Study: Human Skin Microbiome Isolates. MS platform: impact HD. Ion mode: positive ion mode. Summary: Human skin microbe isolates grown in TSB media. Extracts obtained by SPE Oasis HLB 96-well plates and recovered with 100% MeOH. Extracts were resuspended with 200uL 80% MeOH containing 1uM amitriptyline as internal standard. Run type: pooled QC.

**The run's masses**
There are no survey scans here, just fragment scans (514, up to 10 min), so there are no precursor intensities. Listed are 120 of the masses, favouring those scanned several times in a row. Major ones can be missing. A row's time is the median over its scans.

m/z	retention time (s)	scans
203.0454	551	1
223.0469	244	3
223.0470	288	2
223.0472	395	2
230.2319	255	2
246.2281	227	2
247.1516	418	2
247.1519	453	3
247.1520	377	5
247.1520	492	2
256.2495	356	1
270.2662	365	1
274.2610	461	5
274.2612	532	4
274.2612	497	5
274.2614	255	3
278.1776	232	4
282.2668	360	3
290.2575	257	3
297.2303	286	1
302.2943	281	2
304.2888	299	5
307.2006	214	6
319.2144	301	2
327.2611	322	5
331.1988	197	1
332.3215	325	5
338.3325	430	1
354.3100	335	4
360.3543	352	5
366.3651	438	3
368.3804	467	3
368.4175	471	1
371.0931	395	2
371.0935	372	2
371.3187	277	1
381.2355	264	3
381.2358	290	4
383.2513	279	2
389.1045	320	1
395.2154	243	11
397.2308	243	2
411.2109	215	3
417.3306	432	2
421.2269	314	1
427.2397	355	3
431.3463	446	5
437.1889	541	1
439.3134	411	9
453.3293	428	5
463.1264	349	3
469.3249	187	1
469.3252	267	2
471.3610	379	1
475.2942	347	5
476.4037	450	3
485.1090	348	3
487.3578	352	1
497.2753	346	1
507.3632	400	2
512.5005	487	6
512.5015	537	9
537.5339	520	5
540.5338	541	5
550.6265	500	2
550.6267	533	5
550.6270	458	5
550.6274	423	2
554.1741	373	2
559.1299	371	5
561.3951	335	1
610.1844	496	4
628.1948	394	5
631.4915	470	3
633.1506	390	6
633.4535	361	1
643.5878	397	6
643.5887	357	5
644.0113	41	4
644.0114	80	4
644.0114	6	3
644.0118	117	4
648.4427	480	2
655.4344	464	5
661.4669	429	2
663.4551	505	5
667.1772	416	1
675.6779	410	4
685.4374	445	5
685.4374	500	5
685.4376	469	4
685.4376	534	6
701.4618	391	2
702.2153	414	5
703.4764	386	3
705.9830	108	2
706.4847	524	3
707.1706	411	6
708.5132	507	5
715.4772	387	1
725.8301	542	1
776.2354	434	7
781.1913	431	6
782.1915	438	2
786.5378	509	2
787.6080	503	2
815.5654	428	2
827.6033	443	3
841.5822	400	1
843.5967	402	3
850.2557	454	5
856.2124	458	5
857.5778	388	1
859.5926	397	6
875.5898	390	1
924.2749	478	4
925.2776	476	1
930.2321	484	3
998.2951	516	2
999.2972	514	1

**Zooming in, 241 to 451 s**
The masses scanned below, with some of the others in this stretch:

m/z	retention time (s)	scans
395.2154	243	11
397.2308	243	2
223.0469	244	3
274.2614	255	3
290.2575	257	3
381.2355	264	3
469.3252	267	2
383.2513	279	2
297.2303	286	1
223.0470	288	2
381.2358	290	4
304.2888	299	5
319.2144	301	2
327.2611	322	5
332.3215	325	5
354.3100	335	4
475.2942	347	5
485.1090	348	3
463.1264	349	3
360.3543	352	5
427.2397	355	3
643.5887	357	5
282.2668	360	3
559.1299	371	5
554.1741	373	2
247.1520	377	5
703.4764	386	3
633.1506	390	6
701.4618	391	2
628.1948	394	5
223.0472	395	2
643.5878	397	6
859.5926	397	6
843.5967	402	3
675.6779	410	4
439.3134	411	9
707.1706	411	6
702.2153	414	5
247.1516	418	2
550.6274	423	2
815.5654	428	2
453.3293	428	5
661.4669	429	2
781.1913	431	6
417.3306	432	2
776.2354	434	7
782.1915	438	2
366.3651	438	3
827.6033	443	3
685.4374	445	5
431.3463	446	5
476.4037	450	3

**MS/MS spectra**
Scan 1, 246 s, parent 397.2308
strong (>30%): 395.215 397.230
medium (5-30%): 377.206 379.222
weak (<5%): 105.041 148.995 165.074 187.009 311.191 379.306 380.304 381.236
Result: Formula candidates: C24H33N2OS+, score 0.10.

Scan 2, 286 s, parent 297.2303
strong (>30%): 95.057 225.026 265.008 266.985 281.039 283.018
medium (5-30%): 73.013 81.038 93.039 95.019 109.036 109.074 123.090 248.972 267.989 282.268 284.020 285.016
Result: Not annotated.

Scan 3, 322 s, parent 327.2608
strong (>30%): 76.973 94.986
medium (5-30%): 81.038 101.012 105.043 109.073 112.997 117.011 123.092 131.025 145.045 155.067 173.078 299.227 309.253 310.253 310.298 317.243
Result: By mass alone: 123.092 C7H11N2+.

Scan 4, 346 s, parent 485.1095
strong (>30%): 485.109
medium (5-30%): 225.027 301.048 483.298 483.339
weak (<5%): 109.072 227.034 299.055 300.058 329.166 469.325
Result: Reads as siloxane background ion. A better scan would help confirm this. (p = 0.93)

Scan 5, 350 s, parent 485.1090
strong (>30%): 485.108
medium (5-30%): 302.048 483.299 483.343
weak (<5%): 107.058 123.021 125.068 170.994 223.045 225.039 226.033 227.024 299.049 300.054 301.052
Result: Reads as siloxane background ion. A better scan would help confirm this. (p = 0.93)

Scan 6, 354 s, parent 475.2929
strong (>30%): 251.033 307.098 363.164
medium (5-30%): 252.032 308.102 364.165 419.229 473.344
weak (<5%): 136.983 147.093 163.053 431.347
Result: Ion formula probably C26H35N8O+. Another ion of the same compound would help confirm this. Some main peaks are unassigned, so the spectrum may be mixed.

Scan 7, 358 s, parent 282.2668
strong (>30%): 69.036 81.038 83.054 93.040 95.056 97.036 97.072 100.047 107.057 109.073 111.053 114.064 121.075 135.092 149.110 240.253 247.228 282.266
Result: Unknown.

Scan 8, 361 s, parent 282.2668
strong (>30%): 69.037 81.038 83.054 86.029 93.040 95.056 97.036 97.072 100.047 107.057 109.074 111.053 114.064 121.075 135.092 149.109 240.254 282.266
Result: Unassigned.

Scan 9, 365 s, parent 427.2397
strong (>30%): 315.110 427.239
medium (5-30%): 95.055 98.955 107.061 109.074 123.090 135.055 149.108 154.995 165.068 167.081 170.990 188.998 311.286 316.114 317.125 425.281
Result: By mass alone: 167.081 C8H11N2O2+, 135.055 C7H7N2O+.

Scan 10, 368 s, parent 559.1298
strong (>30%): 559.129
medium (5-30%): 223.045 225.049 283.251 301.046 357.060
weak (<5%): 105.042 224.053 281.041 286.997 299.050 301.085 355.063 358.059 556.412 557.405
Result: Ion formula probably C26H25ClN6NaO3S+. A better scan would help confirm this. (p = 0.69).
Chance of each structure for C26H25ClN6O3S [M+Na]+: N#CCCN(C1CCCC1)S(=O)(=O)c1ccc(Nc2ncc3c(n2)-c2ccc(Cl)cc2NC(=O)C3)cc1 0.08; [C-]#[N+]CCN(C1CCCC1)S(=O)(=O)c1ccc(Nc2ncc3c(n2)-c2ccc(Cl)cc2NC(=O)C3)cc1 0.03; none of these 0.89
Peak formulas, by exact mass: m/z 559.129 C26H25ClN6NaO3S+ (precursor); m/z 223.045 C14H9NS+•

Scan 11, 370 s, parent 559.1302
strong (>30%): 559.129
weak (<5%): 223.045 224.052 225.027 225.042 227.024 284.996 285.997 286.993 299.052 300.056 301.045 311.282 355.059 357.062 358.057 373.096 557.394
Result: Ion formula probably C26H25ClN6NaO3S+. A better scan would help confirm this. (p = 0.69).
Chance of each structure for C26H25ClN6O3S [M+Na]+: N#CCCN(C1CCCC1)S(=O)(=O)c1ccc(Nc2ncc3c(n2)-c2ccc(Cl)cc2NC(=O)C3)cc1 0.08; [C-]#[N+]CCN(C1CCCC1)S(=O)(=O)c1ccc(Nc2ncc3c(n2)-c2ccc(Cl)cc2NC(=O)C3)cc1 0.03; none of these 0.89
Peak formulas, by exact mass: m/z 559.129 C26H25ClN6NaO3S+ (precursor); m/z 299.052 C20H11OS+

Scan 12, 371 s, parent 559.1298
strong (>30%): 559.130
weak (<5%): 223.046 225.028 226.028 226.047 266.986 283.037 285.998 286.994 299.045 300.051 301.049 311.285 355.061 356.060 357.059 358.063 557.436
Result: Ion formula probably C26H25ClN6NaO3S+. A better scan would help confirm this. (p = 0.69).
Chance of each structure for C26H25ClN6O3S [M+Na]+: N#CCCN(C1CCCC1)S(=O)(=O)c1ccc(Nc2ncc3c(n2)-c2ccc(Cl)cc2NC(=O)C3)cc1 0.08; [C-]#[N+]CCN(C1CCCC1)S(=O)(=O)c1ccc(Nc2ncc3c(n2)-c2ccc(Cl)cc2NC(=O)C3)cc1 0.03; none of these 0.89
Peak formulas, by exact mass: m/z 559.130 C26H25ClN6NaO3S+ (precursor); m/z 357.059 C22H13O3S+; m/z 300.051 C13H12ClN3NaO2+; m/z 286.994 C10H5ClN4NaO3+; m/z 285.998 C11H6ClN3NaO3+; m/z 226.028 C8H8N3O3S+; m/z 223.046 C6H9ClN6Na+

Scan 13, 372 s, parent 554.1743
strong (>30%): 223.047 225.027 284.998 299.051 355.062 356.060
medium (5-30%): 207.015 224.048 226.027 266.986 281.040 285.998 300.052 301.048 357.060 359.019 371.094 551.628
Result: Ion formula probably C26H29ClN7O3S+. Another ion of the same compound would help confirm this. (p = 0.63).
Peak formulas, by exact mass: m/z 357.060 C19H16ClNO2S+•; m/z 301.048 C14H10ClN4O2+; m/z 299.051 C14H16ClO3S+; m/z 281.040 C14H14ClO2S+

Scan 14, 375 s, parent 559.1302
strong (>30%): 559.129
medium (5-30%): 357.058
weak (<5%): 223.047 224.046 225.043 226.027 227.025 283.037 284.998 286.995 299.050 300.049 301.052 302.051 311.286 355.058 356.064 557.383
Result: Ion formula probably C26H25ClN6NaO3S+. A better scan would help confirm this. (p = 0.69).
Chance of each structure for C26H25ClN6O3S [M+Na]+: N#CCCN(C1CCCC1)S(=O)(=O)c1ccc(Nc2ncc3c(n2)-c2ccc(Cl)cc2NC(=O)C3)cc1 0.08; [C-]#[N+]CCN(C1CCCC1)S(=O)(=O)c1ccc(Nc2ncc3c(n2)-c2ccc(Cl)cc2NC(=O)C3)cc1 0.03; none of these 0.89
Peak formulas, by exact mass: m/z 559.129 C26H25ClN6NaO3S+ (precursor); m/z 302.051 C15H13ClN3S+

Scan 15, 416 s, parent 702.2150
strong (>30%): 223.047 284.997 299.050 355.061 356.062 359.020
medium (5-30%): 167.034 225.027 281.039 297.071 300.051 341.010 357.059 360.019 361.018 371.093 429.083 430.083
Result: Formula candidates: C32H36N3O15+, score 0.33.

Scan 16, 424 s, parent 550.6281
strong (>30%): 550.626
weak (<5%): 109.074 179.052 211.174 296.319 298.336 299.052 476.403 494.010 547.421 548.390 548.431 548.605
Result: Reads as inorganic or metal-containing ion. A better scan would help confirm this. (p = 0.72)

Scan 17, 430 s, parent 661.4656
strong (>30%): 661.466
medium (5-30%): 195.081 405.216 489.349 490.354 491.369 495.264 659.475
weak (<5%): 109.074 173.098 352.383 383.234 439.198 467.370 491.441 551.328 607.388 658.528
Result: Ion formula probably C37H66NaO8+. The call may need more than this one scan.

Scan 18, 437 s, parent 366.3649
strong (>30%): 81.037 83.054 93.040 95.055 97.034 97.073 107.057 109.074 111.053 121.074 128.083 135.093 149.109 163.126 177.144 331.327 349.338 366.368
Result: Neutral losses: NH3 to 349.338, H2O + NH3 to 331.327.

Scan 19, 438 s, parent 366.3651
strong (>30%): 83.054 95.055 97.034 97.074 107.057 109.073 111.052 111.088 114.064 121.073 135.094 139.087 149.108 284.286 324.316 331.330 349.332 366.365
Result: Neutral losses: C3H6 to 324.316. By mass alone: 139.087 C7H11N2O+.

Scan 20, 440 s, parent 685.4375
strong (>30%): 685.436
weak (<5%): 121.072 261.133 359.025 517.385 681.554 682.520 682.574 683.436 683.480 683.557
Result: Ion formula probably C37H67O7P2+. A better scan would help confirm this.

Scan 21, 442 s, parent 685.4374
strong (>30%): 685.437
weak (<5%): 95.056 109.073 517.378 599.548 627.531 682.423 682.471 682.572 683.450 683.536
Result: Ion formula probably C37H67O7P2+. A better scan would help confirm this.

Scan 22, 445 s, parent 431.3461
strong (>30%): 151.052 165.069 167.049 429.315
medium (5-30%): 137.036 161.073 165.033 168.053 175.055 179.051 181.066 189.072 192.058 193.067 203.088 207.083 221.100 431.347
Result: Not annotated.

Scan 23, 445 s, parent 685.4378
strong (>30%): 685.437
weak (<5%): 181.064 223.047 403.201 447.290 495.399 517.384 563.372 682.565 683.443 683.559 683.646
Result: Ion formula C42H63NaO4P+; adduct and structure open. Another ion of the same compound would help confirm this.

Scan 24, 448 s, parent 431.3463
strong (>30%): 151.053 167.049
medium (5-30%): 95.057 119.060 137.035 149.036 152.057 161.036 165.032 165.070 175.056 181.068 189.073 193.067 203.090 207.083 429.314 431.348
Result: By mass alone: 119.060 C7H7N2+.

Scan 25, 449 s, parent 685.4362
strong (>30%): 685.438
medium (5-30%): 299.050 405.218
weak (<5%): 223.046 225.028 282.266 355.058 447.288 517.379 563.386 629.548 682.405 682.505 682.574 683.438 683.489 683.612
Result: Ion formula C42H63NaO4P+; adduct and structure open. Another ion of the same compound would help confirm this.

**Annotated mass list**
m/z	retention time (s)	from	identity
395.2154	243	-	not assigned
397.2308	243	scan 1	not assigned
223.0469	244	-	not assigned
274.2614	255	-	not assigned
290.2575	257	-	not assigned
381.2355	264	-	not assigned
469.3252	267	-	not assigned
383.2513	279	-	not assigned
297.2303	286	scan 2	not assigned
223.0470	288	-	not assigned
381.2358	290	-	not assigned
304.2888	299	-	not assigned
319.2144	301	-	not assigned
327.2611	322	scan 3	not assigned
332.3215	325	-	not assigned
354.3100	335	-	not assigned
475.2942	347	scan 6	tentatively C26H35N8O+ (the spectrum may be mixed)
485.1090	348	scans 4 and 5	probably a siloxane background ion
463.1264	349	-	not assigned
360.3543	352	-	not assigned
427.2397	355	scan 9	not assigned
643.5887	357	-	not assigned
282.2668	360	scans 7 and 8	not assigned
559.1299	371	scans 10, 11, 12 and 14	tentatively C26H25ClN6NaO3S+
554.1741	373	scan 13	tentatively C26H29ClN7O3S+
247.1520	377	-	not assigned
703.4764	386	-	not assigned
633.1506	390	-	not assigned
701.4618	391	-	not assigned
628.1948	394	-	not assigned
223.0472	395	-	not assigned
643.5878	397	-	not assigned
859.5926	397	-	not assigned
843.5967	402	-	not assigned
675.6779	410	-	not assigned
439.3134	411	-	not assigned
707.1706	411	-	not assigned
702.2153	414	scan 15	not assigned
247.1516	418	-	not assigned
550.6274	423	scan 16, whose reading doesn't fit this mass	not assigned
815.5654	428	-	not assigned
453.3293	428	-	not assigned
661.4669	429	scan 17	tentatively C37H66NaO8+
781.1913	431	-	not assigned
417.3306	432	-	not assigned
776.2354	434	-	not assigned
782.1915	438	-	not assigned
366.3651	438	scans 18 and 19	not assigned
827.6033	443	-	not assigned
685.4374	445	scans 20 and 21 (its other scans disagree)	tentatively C37H67O7P2+
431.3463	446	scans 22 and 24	not assigned
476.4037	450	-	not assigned